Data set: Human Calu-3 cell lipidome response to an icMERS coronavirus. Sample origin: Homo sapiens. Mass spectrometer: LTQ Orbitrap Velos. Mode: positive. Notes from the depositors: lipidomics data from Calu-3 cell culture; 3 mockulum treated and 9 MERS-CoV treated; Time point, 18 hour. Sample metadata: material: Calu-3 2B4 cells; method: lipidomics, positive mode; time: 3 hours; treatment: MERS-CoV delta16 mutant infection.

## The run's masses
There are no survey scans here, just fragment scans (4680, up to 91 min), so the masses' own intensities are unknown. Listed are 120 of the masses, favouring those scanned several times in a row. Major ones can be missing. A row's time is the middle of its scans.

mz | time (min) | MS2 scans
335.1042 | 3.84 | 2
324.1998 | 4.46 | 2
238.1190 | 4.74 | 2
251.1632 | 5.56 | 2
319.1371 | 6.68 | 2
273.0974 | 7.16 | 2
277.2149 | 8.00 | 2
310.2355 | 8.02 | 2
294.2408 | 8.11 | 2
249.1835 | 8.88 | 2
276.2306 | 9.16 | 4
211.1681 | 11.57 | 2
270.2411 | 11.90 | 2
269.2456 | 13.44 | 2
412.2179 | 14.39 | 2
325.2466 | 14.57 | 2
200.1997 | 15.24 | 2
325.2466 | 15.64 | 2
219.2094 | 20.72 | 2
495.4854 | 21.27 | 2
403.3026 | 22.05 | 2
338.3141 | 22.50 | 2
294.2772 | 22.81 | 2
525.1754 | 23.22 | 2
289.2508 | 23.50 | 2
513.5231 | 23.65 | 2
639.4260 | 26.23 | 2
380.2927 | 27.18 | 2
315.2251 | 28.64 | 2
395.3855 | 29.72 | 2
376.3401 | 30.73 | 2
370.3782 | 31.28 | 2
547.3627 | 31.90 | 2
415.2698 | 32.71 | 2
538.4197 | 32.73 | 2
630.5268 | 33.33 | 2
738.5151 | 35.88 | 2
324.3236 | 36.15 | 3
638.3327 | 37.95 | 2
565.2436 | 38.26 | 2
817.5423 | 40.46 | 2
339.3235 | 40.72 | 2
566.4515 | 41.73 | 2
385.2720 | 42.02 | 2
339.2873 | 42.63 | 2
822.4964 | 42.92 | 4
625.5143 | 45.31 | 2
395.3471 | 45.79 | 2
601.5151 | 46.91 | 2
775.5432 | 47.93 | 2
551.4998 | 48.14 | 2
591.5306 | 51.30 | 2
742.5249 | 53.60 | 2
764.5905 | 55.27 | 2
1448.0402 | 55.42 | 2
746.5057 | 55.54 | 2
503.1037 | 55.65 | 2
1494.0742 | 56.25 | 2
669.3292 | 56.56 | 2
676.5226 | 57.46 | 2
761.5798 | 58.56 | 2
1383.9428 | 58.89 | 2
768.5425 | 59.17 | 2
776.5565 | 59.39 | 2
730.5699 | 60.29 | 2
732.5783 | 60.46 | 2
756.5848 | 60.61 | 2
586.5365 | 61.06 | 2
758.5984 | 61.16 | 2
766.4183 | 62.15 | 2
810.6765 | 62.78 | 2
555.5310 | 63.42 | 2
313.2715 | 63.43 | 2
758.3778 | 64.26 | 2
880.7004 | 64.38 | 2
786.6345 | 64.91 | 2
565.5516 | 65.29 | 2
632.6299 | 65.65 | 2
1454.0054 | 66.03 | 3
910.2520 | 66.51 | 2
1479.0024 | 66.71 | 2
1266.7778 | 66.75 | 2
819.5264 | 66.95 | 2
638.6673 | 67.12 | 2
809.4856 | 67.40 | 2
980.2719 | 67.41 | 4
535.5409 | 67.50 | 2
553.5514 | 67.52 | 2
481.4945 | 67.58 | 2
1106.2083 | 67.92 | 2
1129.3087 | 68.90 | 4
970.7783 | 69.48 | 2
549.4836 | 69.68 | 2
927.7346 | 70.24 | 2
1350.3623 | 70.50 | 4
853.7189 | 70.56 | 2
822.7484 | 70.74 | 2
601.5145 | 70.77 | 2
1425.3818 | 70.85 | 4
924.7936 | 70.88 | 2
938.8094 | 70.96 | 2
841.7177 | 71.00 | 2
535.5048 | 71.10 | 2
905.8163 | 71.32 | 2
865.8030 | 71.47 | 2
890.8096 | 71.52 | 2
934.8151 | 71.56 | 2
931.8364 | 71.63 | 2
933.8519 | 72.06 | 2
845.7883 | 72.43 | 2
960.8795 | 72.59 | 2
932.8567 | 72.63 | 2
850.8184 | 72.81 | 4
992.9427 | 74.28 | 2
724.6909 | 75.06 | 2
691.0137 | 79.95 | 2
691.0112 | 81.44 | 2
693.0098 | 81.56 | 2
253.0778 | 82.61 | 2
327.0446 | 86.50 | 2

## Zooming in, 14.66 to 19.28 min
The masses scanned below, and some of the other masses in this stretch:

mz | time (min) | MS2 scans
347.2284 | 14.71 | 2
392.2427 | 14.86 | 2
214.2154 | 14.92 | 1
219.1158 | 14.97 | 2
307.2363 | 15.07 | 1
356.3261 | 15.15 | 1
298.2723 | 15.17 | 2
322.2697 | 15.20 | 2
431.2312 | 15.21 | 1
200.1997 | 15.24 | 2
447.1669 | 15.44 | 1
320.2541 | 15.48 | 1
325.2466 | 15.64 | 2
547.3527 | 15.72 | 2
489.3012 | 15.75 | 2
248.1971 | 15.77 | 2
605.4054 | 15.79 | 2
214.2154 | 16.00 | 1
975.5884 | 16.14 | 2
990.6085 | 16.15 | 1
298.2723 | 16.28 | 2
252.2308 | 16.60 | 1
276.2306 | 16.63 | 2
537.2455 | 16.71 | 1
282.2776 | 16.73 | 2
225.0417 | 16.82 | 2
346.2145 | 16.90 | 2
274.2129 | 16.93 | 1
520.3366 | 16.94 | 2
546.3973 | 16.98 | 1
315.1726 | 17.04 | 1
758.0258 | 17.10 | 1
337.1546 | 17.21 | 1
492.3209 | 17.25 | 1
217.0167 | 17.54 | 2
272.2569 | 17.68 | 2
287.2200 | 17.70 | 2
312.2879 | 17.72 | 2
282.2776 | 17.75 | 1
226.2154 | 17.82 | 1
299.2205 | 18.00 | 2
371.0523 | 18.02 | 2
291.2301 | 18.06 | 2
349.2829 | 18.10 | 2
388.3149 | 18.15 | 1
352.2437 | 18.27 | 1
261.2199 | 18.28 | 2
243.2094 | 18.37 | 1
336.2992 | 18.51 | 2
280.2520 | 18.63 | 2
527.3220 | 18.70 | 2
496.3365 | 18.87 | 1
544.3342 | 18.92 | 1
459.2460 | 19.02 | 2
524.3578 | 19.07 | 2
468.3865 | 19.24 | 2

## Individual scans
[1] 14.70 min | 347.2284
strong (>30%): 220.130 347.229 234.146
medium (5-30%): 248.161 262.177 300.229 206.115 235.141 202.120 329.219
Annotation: Tentative composition C18H32N2NaO3+.
Peaks: 202.120 = C11H17NNaO+ (C7H15NO2 lost); 206.115 = C10H17NNaO2+ (C8H15NO lost); 220.130 = C11H19NNaO2+ (C7H13NO lost); 234.146 = C12H21NNaO2+ (C6H11NO lost); 235.141 = C11H20N2NaO2+ (C7H12O lost); 248.161 = C13H23NNaO2+ (C5H9NO lost); 262.177 = C14H25NNaO2+ (C4H7NO lost); 329.219 = C18H30N2NaO2+ (H2O lost); 347.229 = C18H32N2NaO3+ precursor

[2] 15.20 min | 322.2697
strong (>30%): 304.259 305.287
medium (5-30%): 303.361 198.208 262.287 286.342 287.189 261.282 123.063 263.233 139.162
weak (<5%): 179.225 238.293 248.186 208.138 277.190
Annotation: Ion formula C18H37NNaO2+; adduct and structure open. Another ion of the same compound would help confirm this.

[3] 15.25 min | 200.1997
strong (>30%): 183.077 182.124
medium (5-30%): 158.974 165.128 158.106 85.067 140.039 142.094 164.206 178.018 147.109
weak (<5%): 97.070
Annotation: Tentative composition C12H26NO+. Much of the strong signal is not assigned to this ion.

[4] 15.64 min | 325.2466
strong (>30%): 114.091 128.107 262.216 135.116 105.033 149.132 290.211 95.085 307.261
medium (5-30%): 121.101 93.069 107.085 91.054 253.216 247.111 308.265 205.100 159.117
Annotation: Tentative composition C18H33N2O3+. A better scan would help confirm this.
Peaks: 91.054 = C7H7+; 93.069 = C7H9+; 95.085 = C7H11+; 105.033 = C7H5O+; 107.085 = C8H11+; 114.091 = C6H12NO+; 121.101 = C9H13+; 128.107 = C7H14NO+ (C11H19NO2 lost); 135.116 = C10H15+ (C8H18N2O3 lost); 149.132 = C11H17+ (C7H16N2O3 lost); 159.117 = C12H15+; 253.216 = C16H29O2+ (C2H4N2O lost); 262.216 = C17H28NO+ (CH5NO2 lost); 290.211 = C18H28NO2+ (H2O + NH3 lost)

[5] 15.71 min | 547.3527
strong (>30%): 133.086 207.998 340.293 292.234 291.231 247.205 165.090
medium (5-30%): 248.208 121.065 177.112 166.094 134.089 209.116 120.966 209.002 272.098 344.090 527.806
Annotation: Fragments with one fitting formula: 133.086 C6H13O3+, 121.065 C8H9O+. Often a marker: 133.086 (polyethylene glycol unit); isomers are possible.

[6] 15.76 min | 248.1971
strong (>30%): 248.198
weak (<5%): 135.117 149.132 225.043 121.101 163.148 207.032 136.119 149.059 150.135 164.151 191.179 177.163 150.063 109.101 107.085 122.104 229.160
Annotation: Tentative composition C14H27NNaO+. Another ion of the same compound would help confirm this.

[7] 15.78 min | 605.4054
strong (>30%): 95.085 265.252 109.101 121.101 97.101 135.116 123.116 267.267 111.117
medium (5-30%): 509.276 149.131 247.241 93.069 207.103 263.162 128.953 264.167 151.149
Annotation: Fragments with one fitting formula: 135.116 C10H15+, 123.116 C9H15+, 121.101 C9H13+, 111.117 C8H15+, 109.101 C8H13+, 97.101 C7H13+, 95.085 C7H11+, 93.069 C7H9+.

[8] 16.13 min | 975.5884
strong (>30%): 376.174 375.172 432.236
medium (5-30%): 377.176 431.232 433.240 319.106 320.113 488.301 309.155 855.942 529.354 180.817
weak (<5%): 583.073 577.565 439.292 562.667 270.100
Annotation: Tentative composition C58H87O8P2+. What was isolated is the M+2 isotope of that ion.

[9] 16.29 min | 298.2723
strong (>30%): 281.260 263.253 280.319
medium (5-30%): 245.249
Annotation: Tentative composition C18H36NO2+. A better scan would help confirm this. Much of the strong signal is not assigned to this ion.

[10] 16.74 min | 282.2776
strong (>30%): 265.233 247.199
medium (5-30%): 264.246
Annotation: Ion formula C18H36NO+; adduct and structure open. A better scan would help confirm this. Much of the strong signal is not assigned to this ion.

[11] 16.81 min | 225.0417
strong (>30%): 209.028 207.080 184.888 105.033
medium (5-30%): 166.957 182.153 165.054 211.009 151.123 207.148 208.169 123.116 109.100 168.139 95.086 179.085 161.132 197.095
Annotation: Unassigned.

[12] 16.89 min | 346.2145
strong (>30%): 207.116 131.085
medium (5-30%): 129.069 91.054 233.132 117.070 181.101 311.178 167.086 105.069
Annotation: Tentative composition C24H28NO+.
Peaks: 91.054 = C7H7+; 105.069 = C8H9+; 117.070 = C9H9+; 129.069 = C10H9+; 131.085 = C10H11+; 167.086 = C13H11+ (C11H17NO lost); 181.101 = C14H13+ (C10H15NO lost); 207.116 = C16H15+ (C8H13NO lost); 233.132 = C18H17+ (C6H11NO lost); 311.178 = C24H23+ (H2O + NH3 lost)

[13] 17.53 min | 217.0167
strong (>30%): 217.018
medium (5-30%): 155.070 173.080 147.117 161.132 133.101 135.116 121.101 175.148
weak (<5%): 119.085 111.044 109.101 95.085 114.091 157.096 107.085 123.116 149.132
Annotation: Fragments with one fitting formula: 111.044 C6H7O2+.

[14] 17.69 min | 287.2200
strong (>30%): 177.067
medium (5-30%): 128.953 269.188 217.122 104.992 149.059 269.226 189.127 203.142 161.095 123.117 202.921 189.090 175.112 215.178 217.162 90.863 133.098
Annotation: Tentative composition C16H31O4+. A better scan would help confirm this.

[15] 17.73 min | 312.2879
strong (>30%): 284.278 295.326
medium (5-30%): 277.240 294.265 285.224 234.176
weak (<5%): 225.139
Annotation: Tentative composition C19H38NO2+. Much of the strong signal is not assigned to this ion.

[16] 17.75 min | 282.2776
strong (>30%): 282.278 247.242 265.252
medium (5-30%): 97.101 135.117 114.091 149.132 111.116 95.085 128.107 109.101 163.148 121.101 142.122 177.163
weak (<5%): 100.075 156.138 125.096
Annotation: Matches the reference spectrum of FA 18:1 amide: C18H35NO, ion [M+H]+. Double-bond position and branching are not determined. Belongs to fatty acid amide.
Peaks: 95.085 = C7H11+ (C11H25NO lost); 97.101 = C7H13+ (C11H23NO lost); 100.075 = C5H10NO+ (C13H26 lost); 109.101 = C8H13+ (C10H23NO lost); 111.116 = C8H15+ (C10H21NO lost); 114.091 = C6H12NO+ (C12H24 lost); 121.101 = C9H13+; 125.096 = C8H13O+ (C10H23N lost); 128.107 = C7H14NO+ (C11H22 lost); 135.117 = C10H15+; 142.122 = C8H16NO+ (C10H20 lost); 149.132 = C11H17+; 156.138 = C9H18NO+ (C9H18 lost); 247.242 = C18H31+ (H2O + NH3 lost); 265.252 = C18H33O+ (NH3 lost); 282.278 = C18H36NO+ precursor

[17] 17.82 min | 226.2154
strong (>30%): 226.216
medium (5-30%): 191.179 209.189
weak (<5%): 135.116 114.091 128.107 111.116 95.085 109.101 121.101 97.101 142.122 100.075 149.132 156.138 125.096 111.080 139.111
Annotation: Ion formula C14H28NO+; adduct and structure open. Likely class: Fatty Acyls.
Peaks: 95.085 = C7H11+ (C7H17NO lost); 97.101 = C7H13+ (C7H15NO lost); 100.075 = C5H10NO+ (C9H18 lost); 109.101 = C8H13+ (C6H15NO lost); 111.080 = C7H11O+ (C7H17N lost); 111.116 = C8H15+ (C6H13NO lost); 114.091 = C6H12NO+ (C8H16 lost); 121.101 = C9H13+; 125.096 = C8H13O+ (C6H15N lost); 128.107 = C7H14NO+ (C7H14 lost); 139.111 = C9H15O+ (C5H13N lost); 142.122 = C8H16NO+ (C6H12 lost); 149.132 = C11H17+; 156.138 = C9H18NO+ (C5H10 lost); 191.179 = C14H23+ (H2O + NH3 lost); 209.189 = C14H25O+ (NH3 lost); 226.216 = C14H28NO+ precursor

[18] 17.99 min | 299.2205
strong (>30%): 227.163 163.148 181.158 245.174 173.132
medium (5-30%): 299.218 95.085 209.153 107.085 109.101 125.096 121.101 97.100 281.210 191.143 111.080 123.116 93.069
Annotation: Ion C17H31O4+, likely [M+H]+ of C17H30O4; structure open.
Peaks: 93.069 = C7H9+; 95.085 = C7H11+; 97.100 = C7H13+; 107.085 = C8H11+ (C9H20O4 lost); 109.101 = C8H13+ (C9H18O4 lost); 111.080 = C7H11O+ (C10H20O3 lost); 121.101 = C9H13+ (C8H18O4 lost); 123.116 = C9H15+ (C8H16O4 lost); 125.096 = C8H13O+ (C9H18O3 lost); 163.148 = C12H19+ (C5H12O4 lost); 181.158 = C12H21O+ (C5H10O3 lost); 209.153 = C13H21O2+ (C4H10O2 lost); 227.163 = C13H23O3+ (C4H8O lost); 245.174 = C13H25O4+ (C4H6 lost); 281.210 = C17H29O3+ (H2O lost); 299.218 = C17H31O4+ precursor
Structure candidates for C17H30O4 [M+H]+, most likely first: 29% 1,6-dioxacyclononadecane-7,19-dione, O=C1CCCCCCCCCCCC(=O)OCCCCO1; 20% 3-methyl-1,5-dioxacyclooctadecane-6,18-dione, CC1COC(=O)CCCCCCCCCCCC(=O)OC1; 51% other

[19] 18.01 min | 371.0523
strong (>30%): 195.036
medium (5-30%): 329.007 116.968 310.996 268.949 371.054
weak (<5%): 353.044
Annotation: Reads as metal adduct ion.

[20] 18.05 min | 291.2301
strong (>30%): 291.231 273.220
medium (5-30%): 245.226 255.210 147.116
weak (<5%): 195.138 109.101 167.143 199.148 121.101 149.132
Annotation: Ion C19H31O2+, likely [M+H]+ of C19H30O2; structure open.
Peaks: 109.101 = C8H13+ (C11H18O2 lost); 121.101 = C9H13+ (C10H18O2 lost); 147.116 = C11H15+ (C8H16O2 lost); 149.132 = C11H17+ (C8H14O2 lost); 167.143 = C11H19O+ (C8H12O lost); 195.138 = C12H19O2+ (C7H12 lost); 245.226 = C18H29+ (CH2O2 lost); 255.210 = C19H27+ (2 H2O lost); 273.220 = C19H29O+ (H2O lost); 291.231 = C19H31O2+ precursor

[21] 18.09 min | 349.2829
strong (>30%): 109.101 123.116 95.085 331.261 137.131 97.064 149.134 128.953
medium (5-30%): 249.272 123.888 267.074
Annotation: Ion formula C21H37N2O2+; adduct and structure open.
Peaks: 95.085 = C7H11+; 97.064 = C6H9O+; 109.101 = C8H13+; 123.116 = C9H15+; 137.131 = C10H17+

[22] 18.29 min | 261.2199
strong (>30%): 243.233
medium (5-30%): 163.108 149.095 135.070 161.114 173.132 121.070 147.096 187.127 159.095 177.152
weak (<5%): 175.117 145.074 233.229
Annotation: Ion formula C18H29O+; adduct and structure open. A better scan would help confirm this. Much of the strong signal is not assigned to this ion.

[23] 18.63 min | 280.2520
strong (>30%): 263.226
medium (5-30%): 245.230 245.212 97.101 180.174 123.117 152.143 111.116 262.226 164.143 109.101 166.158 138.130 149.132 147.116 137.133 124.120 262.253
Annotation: Precursor loses NH3 to 263.226.

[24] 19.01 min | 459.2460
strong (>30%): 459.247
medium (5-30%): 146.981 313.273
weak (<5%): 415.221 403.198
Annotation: [M+Na]+ of C21H41O7P; a weak lead is C=COP(=O)(O)OCC(O)COC(=O)CCCCCCCCCCCCCCC or something close to it. Likely class: Glycerophospholipids.
Peaks: 146.981 = C2H5NaO4P+; 313.273 = C19H37O3+ (C2H4NaO4P lost); 415.221 = C19H37NaO6P+ (C2H4O lost); 459.247 = C21H41NaO7P+ precursor
Structure candidates for C21H41O7P [M+Na]+, most likely first: 25% C=COP(=O)(O)OCC(O)COC(=O)CCCCCCCCCCCCCCC; 10% CCCCCCCCCCCCCCCC(=O)OCC(O)COP1(=O)OCCO1 (in silico); 65% other

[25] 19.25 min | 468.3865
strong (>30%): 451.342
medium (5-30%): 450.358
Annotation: Ion formula C24H54NO7+; adduct and structure open. A better scan would help confirm this. Much of the strong signal is not assigned to this ion.

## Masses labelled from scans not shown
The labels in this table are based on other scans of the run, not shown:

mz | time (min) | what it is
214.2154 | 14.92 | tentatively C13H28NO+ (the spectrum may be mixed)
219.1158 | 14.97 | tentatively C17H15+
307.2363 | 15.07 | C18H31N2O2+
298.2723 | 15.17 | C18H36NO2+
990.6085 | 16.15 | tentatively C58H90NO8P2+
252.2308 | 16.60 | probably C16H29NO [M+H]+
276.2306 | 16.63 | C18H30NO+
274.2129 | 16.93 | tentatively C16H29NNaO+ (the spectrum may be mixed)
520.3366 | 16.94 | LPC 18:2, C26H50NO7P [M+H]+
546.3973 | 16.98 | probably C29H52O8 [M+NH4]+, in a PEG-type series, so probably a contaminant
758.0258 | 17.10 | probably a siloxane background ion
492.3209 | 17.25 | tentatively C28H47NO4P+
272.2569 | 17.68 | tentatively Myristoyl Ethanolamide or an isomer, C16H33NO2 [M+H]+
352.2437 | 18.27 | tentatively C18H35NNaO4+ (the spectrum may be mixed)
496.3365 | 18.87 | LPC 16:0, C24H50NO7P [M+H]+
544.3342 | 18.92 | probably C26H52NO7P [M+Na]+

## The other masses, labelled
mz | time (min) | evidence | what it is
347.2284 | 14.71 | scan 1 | tentatively C18H32N2NaO3+
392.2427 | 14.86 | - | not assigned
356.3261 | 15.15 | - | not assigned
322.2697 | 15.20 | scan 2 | probably C18H37NNaO2+
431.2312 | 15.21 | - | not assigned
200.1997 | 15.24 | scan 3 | tentatively C12H26NO+ (the spectrum may be mixed)
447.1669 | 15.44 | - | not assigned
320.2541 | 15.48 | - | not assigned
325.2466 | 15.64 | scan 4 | tentatively C18H33N2O3+
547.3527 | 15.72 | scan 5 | not assigned
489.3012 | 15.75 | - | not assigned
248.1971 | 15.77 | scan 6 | tentatively C14H27NNaO+
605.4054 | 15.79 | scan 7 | not assigned
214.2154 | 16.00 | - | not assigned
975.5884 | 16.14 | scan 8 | perhaps an isotope peak of C58H87O8P2+
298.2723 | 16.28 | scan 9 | tentatively C18H36NO2+ (the spectrum may be mixed)
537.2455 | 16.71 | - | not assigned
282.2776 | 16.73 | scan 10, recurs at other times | probably C18H36NO+ (the spectrum may be mixed) (perhaps background, or a peak's tail)
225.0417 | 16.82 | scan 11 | not assigned
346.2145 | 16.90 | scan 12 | tentatively C24H28NO+
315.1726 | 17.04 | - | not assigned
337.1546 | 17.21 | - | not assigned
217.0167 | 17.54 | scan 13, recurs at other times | not assigned (perhaps background, or a peak's tail)
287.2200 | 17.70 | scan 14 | tentatively C16H31O4+
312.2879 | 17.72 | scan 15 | tentatively C19H38NO2+ (the spectrum may be mixed)
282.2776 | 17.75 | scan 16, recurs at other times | putatively FA 18:1 amide, C18H35NO [M+H]+, usually a lab contaminant (perhaps background, or a peak's tail)
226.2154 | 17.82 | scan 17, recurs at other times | C14H28NO+ (perhaps background, or a peak's tail)
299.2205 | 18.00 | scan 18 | probably C17H30O4 [M+H]+
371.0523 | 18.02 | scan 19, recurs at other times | probably a metal adduct ion (perhaps background, or a peak's tail)
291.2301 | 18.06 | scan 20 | probably C19H30O2 [M+H]+
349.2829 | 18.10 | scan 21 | C21H37N2O2+
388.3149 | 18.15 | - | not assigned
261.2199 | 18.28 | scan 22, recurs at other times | probably C18H29O+ (the spectrum may be mixed) (perhaps background, or a peak's tail)
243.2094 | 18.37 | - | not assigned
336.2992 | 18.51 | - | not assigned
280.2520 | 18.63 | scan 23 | not assigned
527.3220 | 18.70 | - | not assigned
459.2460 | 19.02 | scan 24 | tentatively C=COP(=O)(O)OCC(O)COC(=O)CCCCCCCCCCCCCCC or an isomer, C21H41O7P [M+Na]+
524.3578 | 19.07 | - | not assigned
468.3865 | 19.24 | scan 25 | probably C24H54NO7+ (the spectrum may be mixed)